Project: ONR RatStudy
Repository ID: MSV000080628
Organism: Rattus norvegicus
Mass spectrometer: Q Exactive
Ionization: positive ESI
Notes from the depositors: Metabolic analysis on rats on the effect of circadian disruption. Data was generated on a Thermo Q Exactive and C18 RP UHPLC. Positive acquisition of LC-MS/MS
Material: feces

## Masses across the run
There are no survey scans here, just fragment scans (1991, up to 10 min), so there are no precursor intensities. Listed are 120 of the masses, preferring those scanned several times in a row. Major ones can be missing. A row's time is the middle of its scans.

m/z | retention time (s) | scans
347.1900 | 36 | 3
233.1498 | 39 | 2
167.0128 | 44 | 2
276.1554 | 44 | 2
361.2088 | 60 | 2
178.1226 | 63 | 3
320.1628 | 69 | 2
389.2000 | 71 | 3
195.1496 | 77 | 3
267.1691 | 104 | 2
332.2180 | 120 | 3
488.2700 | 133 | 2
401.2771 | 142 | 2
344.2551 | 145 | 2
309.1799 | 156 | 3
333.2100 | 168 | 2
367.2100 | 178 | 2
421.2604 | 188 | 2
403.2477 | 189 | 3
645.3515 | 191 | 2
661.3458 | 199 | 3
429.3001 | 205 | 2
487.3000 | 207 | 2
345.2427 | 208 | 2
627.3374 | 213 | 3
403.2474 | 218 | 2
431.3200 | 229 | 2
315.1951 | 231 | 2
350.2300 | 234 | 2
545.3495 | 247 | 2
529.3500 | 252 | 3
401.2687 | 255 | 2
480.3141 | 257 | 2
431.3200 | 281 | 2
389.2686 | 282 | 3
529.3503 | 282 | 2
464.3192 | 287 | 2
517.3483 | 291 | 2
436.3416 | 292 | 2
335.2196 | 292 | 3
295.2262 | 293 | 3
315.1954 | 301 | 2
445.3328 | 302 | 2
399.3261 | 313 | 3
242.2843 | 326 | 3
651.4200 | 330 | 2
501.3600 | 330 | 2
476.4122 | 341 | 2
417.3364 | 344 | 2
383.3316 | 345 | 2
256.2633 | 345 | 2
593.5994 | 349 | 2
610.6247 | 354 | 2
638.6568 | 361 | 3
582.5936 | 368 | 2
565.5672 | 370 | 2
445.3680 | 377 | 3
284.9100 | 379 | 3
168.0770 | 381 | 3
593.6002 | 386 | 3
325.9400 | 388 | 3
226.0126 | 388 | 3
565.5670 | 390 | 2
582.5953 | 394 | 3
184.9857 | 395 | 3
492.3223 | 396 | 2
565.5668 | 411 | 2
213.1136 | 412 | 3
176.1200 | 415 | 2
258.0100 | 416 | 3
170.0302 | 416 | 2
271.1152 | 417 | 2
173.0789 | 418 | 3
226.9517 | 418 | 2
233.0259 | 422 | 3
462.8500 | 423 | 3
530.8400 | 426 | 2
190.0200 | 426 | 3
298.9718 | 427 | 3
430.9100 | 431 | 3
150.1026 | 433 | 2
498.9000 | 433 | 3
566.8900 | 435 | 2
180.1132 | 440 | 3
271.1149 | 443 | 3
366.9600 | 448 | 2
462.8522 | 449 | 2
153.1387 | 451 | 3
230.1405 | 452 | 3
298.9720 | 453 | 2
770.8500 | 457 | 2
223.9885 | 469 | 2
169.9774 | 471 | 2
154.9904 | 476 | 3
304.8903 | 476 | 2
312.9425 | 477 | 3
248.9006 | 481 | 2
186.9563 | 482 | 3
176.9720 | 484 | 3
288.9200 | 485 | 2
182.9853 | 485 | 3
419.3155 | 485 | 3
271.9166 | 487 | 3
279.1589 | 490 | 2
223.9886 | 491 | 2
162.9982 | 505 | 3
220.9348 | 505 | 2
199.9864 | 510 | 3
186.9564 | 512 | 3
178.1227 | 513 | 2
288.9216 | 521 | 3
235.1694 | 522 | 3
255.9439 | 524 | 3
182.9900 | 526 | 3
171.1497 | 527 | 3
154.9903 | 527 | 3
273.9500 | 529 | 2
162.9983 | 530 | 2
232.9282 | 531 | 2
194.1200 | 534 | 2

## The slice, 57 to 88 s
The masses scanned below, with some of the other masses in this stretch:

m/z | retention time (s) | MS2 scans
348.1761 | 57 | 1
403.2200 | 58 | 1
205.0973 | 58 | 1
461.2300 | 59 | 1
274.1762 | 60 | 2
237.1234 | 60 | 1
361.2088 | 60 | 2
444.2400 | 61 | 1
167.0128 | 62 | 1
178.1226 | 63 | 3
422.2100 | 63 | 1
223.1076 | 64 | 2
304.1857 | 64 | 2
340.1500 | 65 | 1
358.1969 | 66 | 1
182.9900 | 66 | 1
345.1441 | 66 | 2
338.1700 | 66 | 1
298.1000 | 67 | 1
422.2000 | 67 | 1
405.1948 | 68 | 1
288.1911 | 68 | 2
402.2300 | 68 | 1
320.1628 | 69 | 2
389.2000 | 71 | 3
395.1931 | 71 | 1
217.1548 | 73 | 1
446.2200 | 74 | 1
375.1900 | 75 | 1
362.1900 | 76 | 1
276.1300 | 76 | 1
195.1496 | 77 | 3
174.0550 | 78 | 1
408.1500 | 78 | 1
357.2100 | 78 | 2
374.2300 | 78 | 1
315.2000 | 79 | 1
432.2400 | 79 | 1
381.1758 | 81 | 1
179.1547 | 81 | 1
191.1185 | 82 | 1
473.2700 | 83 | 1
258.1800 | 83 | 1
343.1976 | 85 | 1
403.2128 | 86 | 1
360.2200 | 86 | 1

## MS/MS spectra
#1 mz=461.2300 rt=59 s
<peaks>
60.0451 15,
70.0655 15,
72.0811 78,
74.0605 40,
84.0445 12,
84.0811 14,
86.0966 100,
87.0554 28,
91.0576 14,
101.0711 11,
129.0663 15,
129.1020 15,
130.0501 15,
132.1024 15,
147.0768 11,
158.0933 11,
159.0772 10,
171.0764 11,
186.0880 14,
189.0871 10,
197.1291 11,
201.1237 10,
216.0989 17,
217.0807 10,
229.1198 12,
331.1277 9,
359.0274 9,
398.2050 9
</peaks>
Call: Small ions: 171.0764 C7H11N2O3+, 132.1024 C6H14NO2+, 130.0501 C5H8NO3+, 101.0711 C4H9N2O+, 87.0554 C3H7N2O+, 86.0966 C5H12N+, 84.0811 C5H10N+, 84.0445 C4H6NO+, 74.0605 C3H8NO+, 72.0811 C4H10N+, 70.0655 C4H8N+, 60.0451 C2H6NO+. Candidate ion formulas, none certain: C24H33N2O7+, score 0.12.

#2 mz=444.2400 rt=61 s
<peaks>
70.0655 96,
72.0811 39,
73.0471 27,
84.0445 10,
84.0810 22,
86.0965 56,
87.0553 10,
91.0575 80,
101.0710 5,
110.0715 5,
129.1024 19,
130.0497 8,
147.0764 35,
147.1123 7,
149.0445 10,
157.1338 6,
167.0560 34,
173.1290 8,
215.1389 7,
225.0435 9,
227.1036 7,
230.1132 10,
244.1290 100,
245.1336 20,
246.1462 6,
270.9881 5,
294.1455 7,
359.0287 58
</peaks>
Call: Small ions: 147.1123 C6H15N2O2+, 147.0764 C5H11N2O3+, 130.0497 C5H8NO3+, 101.0710 C4H9N2O+, 87.0553 C3H7N2O+, 86.0965 C5H12N+, 84.0810 C5H10N+, 84.0445 C4H6NO+, 72.0811 C4H10N+, 70.0655 C4H8N+.

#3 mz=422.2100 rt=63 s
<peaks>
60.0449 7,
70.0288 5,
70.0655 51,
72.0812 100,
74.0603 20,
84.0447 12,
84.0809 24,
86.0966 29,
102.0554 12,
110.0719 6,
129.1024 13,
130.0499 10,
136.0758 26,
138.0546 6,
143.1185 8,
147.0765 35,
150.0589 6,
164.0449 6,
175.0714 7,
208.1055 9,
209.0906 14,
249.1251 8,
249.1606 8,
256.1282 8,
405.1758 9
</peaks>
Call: Small ions: 147.0765 C5H11N2O3+, 143.1185 C7H15N2O+, 130.0499 C5H8NO3+, 102.0554 C4H8NO2+, 86.0966 C5H12N+, 84.0809 C5H10N+, 84.0447 C4H6NO+, 74.0603 C3H8NO+, 72.0812 C4H10N+, 70.0655 C4H8N+, 70.0288 C3H4NO+, 60.0449 C2H6NO+.

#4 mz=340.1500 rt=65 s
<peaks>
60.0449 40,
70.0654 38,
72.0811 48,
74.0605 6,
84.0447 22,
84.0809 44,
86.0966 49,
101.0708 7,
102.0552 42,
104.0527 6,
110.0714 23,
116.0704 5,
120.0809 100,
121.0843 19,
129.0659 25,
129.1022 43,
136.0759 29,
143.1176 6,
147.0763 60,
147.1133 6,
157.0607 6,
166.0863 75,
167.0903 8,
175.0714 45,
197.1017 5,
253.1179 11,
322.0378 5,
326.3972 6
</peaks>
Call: Tentatively Ser-Ser-Phe, NC(CO)C(=O)NC(CO)C(=O)NC(Cc1ccccc1)C(=O)O or a related isomer (C15H21N3O6, [M+H]+). Confidence 0.61.
Peak assignments: 253.1179 C12H17N2O4+ loss of C3H5NO2; 197.1017 C7H17O6+; 175.0714 C6H11N2O4+; 166.0863 C9H12NO2+; 157.0607 C6H9N2O3+; 147.1133 C6H15N2O2+; 147.0763 C5H11N2O3+; 143.1176 C7H15N2O+; 136.0759 C8H10NO+; 129.1022 C6H13N2O+; 129.0659 C5H9N2O2+; 120.0809 C8H10N+; 116.0704 C5H10NO2+; 110.0714 C5H8N3+; 102.0552 C4H8NO2+; 101.0708 C4H9N2O+; 86.0966 C5H12N+; 84.0809 C5H10N+; 84.0447 C4H6NO+; 74.0605 C3H8NO+; 72.0811 C4H10N+; 70.0654 C4H8N+; 60.0449 C2H6NO+

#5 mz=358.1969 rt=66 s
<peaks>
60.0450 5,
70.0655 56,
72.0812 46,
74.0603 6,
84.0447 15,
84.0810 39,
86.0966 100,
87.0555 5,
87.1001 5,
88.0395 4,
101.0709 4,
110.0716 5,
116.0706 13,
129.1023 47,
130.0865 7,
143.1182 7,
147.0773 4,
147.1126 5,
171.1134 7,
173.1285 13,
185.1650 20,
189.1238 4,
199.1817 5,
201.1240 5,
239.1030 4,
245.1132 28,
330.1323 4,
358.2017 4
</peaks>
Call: Tentatively Ile-Glu-Pro, CCC(C)C(N)C(=O)NC(CCC(=O)O)C(=O)N1CCCC1C(=O)O or a related isomer (C16H27N3O6, [M+H]+). This scan alone may not settle the call. Confidence 0.51.
Structure candidates for C16H27N3O6 [M+H]+, most likely first: Ile-Glu-Pro, CCC(C)C(N)C(=O)NC(CCC(=O)O)C(=O)N1CCCC1C(=O)O 0.21; Leu-Glu-Pro, CC(C)CC(N)C(=O)NC(CCC(=O)O)C(=O)N1CCCC1C(=O)O 0.06; none of these 0.73
Peak assignments: 358.2017 precursor; 245.1132 C10H17N2O5+; 201.1240 C9H17N2O3+; 199.1817 C11H23N2O+; 185.1650 C10H21N2O+; 173.1285 C8H17N2O2+; 171.1134 C8H15N2O2+; 147.1126 C6H15N2O2+; 147.0773 C5H11N2O3+; 143.1182 C7H15N2O+; 130.0865 C6H12NO2+; 129.1023 C6H13N2O+; 116.0706 C5H10NO2+; 110.0716 C5H8N3+; 101.0709 C4H9N2O+; 87.0555 C3H7N2O+; 86.0966 C5H12N+; 84.0810 C5H10N+; 84.0447 C4H6NO+; 74.0603 C3H8NO+; 72.0812 C4H10N+; 70.0655 C4H8N+; 60.0450 C2H6NO+

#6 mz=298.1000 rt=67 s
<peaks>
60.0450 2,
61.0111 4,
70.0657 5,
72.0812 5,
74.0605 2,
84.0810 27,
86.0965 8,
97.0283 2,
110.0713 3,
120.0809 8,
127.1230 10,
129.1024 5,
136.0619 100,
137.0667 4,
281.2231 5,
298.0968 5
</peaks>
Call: Small ions: 120.0809 C8H10N+, 86.0965 C5H12N+, 84.0810 C5H10N+, 72.0812 C4H10N+.

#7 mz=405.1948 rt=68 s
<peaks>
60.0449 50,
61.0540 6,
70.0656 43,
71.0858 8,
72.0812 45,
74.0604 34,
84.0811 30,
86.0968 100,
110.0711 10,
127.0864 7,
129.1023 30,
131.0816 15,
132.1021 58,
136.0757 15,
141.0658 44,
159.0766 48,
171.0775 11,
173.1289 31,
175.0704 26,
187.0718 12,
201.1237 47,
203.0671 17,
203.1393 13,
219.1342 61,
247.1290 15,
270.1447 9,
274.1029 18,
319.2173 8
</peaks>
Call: C16H29N4O8+; most likely C16H28N4O8 as [M+H]+. No structure assigned. Confidence 0.83.
Peak assignments: 274.1029 C10H16N3O6+; 270.1447 C12H20N3O4+; 247.1290 C10H19N2O5+; 219.1342 C9H19N2O4+; 203.1393 C9H19N2O3+; 203.0671 C7H11N2O5+; 201.1237 C9H17N2O3+; 187.0718 C7H11N2O4+; 175.0704 C6H11N2O4+; 173.1289 C8H17N2O2+; 171.0775 C7H11N2O3+; 159.0766 C6H11N2O3+; 141.0658 C6H9N2O2+; 136.0757 C8H10NO+; 132.1021 C6H14NO2+; 131.0816 C5H11N2O2+; 129.1023 C6H13N2O+; 127.0864 C6H11N2O+; 110.0711 C5H8N3+; 86.0968 C5H12N+; 84.0811 C5H10N+; 74.0604 C3H8NO+; 72.0812 C4H10N+; 71.0858 C5H11+; 70.0656 C4H8N+; 60.0449 C2H6NO+

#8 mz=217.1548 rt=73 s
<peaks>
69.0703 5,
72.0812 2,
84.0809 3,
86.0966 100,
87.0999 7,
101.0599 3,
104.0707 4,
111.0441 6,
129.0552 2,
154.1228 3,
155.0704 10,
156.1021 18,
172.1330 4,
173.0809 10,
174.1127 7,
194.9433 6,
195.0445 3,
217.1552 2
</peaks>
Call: C10H21N2O3+; most likely C10H20N2O3 as [M+H]+. No structure assigned. Confidence 0.85. Class: Carboxylic acids and derivatives.
Peak assignments: 217.1552 precursor; 174.1127 C8H16NO3+ loss of C2H5N; 156.1021 C8H14NO2+ loss of C2H7NO; 111.0441 C6H7O2+; 86.0966 C5H12N+; 69.0703 C5H9+

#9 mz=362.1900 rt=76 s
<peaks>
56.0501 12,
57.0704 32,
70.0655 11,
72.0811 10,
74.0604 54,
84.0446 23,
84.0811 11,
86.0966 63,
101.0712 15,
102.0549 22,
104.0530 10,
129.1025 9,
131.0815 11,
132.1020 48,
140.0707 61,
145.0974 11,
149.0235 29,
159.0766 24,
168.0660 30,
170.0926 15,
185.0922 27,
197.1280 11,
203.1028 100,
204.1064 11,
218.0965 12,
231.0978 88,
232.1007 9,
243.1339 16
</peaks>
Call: C15H28N3O7+; most likely C15H27N3O7 as [M+H]+. No structure assigned. Confidence 0.96.
Structure candidates for C15H27N3O7 [M+H]+, most likely first: Thr-Glu-Leu, CC(C)CC(NC(=O)C(CCC(=O)O)NC(=O)C(N)C(C)O)C(=O)O 0.25; Thr-Glu-Ile, CCC(C)C(NC(=O)C(CCC(=O)O)NC(=O)C(N)C(C)O)C(=O)O 0.09; none of these 0.66
Peak assignments: 243.1339 C11H19N2O4+; 231.0978 C9H15N2O5+; 203.1028 C8H15N2O4+; 197.1280 C10H17N2O2+; 185.0922 C8H13N2O3+; 170.0926 C7H12N3O2+; 168.0660 C8H10NO3+; 159.0766 C6H11N2O3+; 149.0235 C8H5O3+; 145.0974 C6H13N2O2+; 140.0707 C7H10NO2+; 132.1020 C6H14NO2+; 131.0815 C5H11N2O2+; 129.1025 C6H13N2O+; 102.0549 C4H8NO2+; 101.0712 C4H9N2O+; 86.0966 C5H12N+; 84.0811 C5H10N+; 84.0446 C4H6NO+; 74.0604 C3H8NO+; 72.0811 C4H10N+; 70.0655 C4H8N+; 57.0704 C4H9+; 56.0501 C3H6N+

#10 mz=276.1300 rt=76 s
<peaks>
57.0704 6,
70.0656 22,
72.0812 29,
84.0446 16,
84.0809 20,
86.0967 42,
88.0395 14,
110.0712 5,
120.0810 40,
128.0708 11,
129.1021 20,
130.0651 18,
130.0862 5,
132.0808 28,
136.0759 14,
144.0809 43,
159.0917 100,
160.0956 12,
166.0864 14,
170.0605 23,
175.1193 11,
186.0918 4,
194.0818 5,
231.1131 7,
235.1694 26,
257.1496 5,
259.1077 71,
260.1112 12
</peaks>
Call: Small ions: 132.0808 C9H10N+, 84.0809 C5H10N+, 72.0812 C4H10N+, 70.0656 C4H8N+, 57.0704 C4H9+.

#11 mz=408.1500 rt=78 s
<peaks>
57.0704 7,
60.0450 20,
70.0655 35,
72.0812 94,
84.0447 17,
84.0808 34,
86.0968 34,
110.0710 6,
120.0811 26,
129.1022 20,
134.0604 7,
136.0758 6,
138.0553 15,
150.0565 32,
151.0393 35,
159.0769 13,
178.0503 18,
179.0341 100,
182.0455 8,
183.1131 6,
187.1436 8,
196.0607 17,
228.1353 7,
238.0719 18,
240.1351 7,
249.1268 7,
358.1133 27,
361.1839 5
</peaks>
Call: C16H26NO11+; most likely C16H25NO11 as [M+H]+. No structure assigned. Confidence 0.91.
Structure candidates for C16H25NO11 [M+H]+, most likely first: COC1(C(=O)O)CC(O)C(NC(C)=O)C(C(OC(C)=O)C(O)COC(C)=O)O1 (in silico) 0.06; COC1(C(=O)O)CC(OC(C)=O)C(NC(C)=O)C(C(O)C(O)COC(C)=O)O1 0.03; COC(COC(C)=O)C(OC(C)=O)C1OC(O)(C(=O)O)CC(O)C1NC(C)=O (in silico) 0.03; none of these 0.88
Peak assignments: 358.1133 C15H20NO9+; 196.0607 C9H10NO4+; 182.0455 C8H8NO4+; 179.0341 C9H7O4+; 178.0503 C9H8NO3+; 151.0393 C8H7O3+; 138.0553 C7H8NO2+; 136.0758 C8H10NO+; 134.0604 C8H8NO+; 120.0811 C8H10N+; 86.0968 C5H12N+; 84.0808 C5H10N+; 84.0447 C4H6NO+; 72.0812 C4H10N+; 70.0655 C4H8N+; 60.0450 C2H6NO+; 57.0704 C4H9+

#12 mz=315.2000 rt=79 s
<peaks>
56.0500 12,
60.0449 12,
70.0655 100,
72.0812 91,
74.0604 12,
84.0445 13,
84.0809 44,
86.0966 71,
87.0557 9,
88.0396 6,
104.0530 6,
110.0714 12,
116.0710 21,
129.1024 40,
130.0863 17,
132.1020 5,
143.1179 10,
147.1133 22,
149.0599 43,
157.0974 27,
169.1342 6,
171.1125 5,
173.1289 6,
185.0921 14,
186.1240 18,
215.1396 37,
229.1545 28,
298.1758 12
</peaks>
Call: Small ions: 116.0710 C5H10NO2+, 88.0396 C3H6NO2+, 87.0557 C3H7N2O+, 86.0966 C5H12N+, 84.0809 C5H10N+, 84.0445 C4H6NO+, 74.0604 C3H8NO+, 72.0812 C4H10N+, 70.0655 C4H8N+, 60.0449 C2H6NO+, 56.0500 C3H6N+.

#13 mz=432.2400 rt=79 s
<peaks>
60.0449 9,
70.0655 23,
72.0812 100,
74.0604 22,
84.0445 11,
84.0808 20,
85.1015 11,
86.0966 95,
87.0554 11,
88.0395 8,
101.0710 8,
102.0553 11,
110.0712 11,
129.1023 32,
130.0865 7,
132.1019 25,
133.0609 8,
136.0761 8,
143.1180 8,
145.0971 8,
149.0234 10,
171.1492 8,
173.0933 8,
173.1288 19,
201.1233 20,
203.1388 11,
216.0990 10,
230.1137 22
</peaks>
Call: Small ions: 145.0971 C6H13N2O2+, 136.0761 C8H10NO+, 102.0553 C4H8NO2+, 101.0710 C4H9N2O+, 88.0395 C3H6NO2+, 87.0554 C3H7N2O+, 86.0966 C5H12N+, 85.1015 C6H13+, 84.0808 C5H10N+, 84.0445 C4H6NO+, 74.0604 C3H8NO+, 72.0812 C4H10N+, 70.0655 C4H8N+, 60.0449 C2H6NO+.

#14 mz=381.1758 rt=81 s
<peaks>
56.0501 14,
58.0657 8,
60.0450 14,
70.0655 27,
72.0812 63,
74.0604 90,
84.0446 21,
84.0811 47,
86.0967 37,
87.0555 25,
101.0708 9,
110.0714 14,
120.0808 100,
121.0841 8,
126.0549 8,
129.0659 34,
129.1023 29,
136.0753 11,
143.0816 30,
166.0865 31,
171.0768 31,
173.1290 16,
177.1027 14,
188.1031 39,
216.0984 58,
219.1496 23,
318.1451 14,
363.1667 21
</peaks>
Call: [M+H]+ of C17H24N4O6; probably Asn-Thr-Phe, CC(O)C(NC(=O)C(N)CC(N)=O)C(=O)NC(Cc1ccccc1)C(=O)O or a near isomer. Confidence 0.73.
Peak assignments: 363.1667 C17H23N4O5+ loss of H2O; 318.1451 C16H20N3O4+ loss of CH5NO2; 219.1496 C13H19N2O+; 216.0984 C8H14N3O4+; 188.1031 C7H14N3O3+; 177.1027 C10H13N2O+; 173.1290 C8H17N2O2+; 171.0768 C7H11N2O3+; 166.0865 C9H12NO2+; 143.0816 C6H11N2O2+; 136.0753 C8H10NO+; 129.1023 C6H13N2O+; 129.0659 C5H9N2O2+; 126.0549 C6H8NO2+; 120.0808 C8H10N+; 110.0714 C5H8N3+; 101.0708 C4H9N2O+; 87.0555 C3H7N2O+; 86.0967 C5H12N+; 84.0811 C5H10N+; 84.0446 C4H6NO+; 74.0604 C3H8NO+; 72.0812 C4H10N+; 70.0655 C4H8N+; 60.0450 C2H6NO+; 58.0657 C3H8N+; 56.0501 C3H6N+

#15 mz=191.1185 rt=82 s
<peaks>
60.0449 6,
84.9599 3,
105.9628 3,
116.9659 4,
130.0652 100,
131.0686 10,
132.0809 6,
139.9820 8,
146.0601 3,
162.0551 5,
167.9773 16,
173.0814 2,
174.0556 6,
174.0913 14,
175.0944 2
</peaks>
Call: Likely Tryptophanol, NC(CO)Cc1c[nH]c2ccccc12 (C11H14N2O, [M+H]+). Confidence 0.70.
Structure candidates for C11H14N2O [M+H]+, most likely first: Tryptophanol, NC(CO)Cc1c[nH]c2ccccc12 0.70; none of these 0.30
Peak assignments: 174.0913 C11H12NO+ loss of NH3; 132.0809 C9H10N+ from *Cc1c[nH]c2ccccc12; 130.0652 C9H8N+ indolylmethyl (quinolinium); 60.0449 C2H6NO+

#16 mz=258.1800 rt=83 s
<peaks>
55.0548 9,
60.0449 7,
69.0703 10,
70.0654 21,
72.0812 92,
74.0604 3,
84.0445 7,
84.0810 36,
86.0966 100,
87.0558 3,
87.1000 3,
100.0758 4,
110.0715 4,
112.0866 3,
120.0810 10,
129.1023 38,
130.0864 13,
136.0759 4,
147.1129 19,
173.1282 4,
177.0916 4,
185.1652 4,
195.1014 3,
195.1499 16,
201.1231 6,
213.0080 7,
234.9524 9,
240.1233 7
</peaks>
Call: Ion formula probably C12H24N3O3+. This ion alone may not settle the call. Confidence 0.52.
Peak assignments: 201.1231 C9H17N2O3+ loss of C3H7N; 195.1499 C11H19N2O+ loss of CH5NO2; 147.1129 C6H15N2O2+; 130.0864 C6H12NO2+; 129.1023 C6H13N2O+; 120.0810 C8H10N+; 110.0715 C5H8N3+; 86.0966 C5H12N+; 84.0810 C5H10N+; 84.0445 C4H6NO+; 72.0812 C4H10N+; 70.0654 C4H8N+; 69.0703 C5H9+; 60.0449 C2H6NO+; 55.0548 C4H7+

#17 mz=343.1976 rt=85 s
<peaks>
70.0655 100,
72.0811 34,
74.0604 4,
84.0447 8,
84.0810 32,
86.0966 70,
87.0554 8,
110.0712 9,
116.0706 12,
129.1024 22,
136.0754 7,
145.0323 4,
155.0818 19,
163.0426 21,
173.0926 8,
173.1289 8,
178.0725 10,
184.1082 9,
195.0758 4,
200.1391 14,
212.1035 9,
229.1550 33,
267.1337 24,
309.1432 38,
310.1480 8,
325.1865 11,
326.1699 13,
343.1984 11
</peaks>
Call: C15H27N4O5+; most likely C15H26N4O5 as [M+H]+. No structure assigned. Confidence 0.98.
Peak assignments: 343.1984 precursor; 326.1699 C15H24N3O5+ loss of NH3; 325.1865 C15H25N4O4+ loss of H2O; 267.1337 C13H19N2O4+ loss of C2H8N2O; 229.1550 C11H21N2O3+; 212.1035 C9H14N3O3+; 200.1391 C9H18N3O2+; 184.1082 C8H14N3O2+; 173.1289 C8H17N2O2+; 173.0926 C7H13N2O3+; 155.0818 C7H11N2O2+; 136.0754 C8H10NO+; 129.1024 C6H13N2O+; 116.0706 C5H10NO2+; 110.0712 C5H8N3+; 87.0554 C3H7N2O+; 86.0966 C5H12N+; 84.0810 C5H10N+; 84.0447 C4H6NO+; 74.0604 C3H8NO+; 72.0811 C4H10N+; 70.0655 C4H8N+

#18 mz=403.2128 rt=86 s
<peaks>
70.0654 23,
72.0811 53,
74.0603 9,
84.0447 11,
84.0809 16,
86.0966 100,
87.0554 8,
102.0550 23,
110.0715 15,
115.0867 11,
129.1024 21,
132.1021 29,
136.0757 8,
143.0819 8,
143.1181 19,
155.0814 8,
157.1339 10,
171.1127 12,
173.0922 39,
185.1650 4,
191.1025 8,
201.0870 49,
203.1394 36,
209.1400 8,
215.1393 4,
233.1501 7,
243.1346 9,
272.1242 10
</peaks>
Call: [2M+Na]+ of C11H14N2O; best candidate, uncertain: Tryptophanol, NC(CO)Cc1c[nH]c2ccccc12. This ion alone may not settle the call. Confidence 0.52.
Peak assignments: 272.1242 C12H17N4NaO2+•; 209.1400 C10H17N4O+; 201.0870 C9H12N3NaO+•; 185.1650 C10H21N2O+; 173.0922 C8H12N3Na+•; 171.1127 C8H15N2O2+; 157.1339 C8H17N2O+; 155.0814 C7H11N2O2+; 143.1181 C7H15N2O+; 143.0819 C6H11N2O2+; 136.0757 C8H10NO+; 132.1021 C6H14NO2+; 129.1024 C6H13N2O+; 115.0867 C5H11N2O+; 110.0715 C5H8N3+; 102.0550 C4H8NO2+; 87.0554 C3H7N2O+; 86.0966 C5H12N+; 84.0809 C5H10N+; 84.0447 C4H6NO+; 74.0603 C3H8NO+; 72.0811 C4H10N+; 70.0654 C4H8N+

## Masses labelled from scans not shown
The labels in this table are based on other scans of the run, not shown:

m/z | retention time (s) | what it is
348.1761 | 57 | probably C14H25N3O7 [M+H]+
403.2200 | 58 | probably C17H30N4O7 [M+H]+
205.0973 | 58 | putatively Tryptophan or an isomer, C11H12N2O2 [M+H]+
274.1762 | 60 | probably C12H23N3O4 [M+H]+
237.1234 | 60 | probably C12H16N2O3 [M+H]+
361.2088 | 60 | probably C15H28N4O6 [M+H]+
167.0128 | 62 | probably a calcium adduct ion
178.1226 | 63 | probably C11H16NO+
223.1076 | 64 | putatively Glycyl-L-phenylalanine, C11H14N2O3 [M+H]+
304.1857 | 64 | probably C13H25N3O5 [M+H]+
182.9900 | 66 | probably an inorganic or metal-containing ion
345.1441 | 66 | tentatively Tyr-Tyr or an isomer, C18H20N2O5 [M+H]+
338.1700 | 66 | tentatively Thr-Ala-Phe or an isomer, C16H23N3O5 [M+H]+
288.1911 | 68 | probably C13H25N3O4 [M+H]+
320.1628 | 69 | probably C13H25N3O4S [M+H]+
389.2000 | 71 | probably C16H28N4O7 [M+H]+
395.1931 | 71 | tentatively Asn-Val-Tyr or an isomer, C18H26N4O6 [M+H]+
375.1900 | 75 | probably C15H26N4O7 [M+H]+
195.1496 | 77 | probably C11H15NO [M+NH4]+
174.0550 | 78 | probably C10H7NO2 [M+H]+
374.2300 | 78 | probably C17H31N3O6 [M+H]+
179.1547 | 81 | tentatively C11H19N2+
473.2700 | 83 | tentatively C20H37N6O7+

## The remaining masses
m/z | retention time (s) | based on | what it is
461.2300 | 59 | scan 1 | not assigned
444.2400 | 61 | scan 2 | not assigned
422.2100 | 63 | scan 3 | not assigned
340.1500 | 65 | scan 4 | tentatively Ser-Ser-Phe or an isomer, C15H21N3O6 [M+H]+
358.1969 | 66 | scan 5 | tentatively Ile-Glu-Pro or an isomer, C16H27N3O6 [M+H]+
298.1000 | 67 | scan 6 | not assigned
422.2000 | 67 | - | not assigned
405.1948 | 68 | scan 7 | probably C16H28N4O8 [M+H]+
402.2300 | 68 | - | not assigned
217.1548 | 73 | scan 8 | probably C10H20N2O3 [M+H]+
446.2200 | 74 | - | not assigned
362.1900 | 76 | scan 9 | probably C15H27N3O7 [M+H]+
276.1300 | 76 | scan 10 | not assigned
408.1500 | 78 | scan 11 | probably C16H25NO11 [M+H]+
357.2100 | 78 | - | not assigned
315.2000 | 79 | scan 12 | not assigned
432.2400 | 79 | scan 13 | not assigned
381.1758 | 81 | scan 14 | likely Asn-Thr-Phe or an isomer, C17H24N4O6 [M+H]+
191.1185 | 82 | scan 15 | likely Tryptophanol, C11H14N2O [M+H]+
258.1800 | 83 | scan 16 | tentatively C12H24N3O3+
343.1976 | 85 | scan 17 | probably C15H26N4O5 [M+H]+
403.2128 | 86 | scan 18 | tentatively Tryptophanol, C11H14N2O [2M+Na]+
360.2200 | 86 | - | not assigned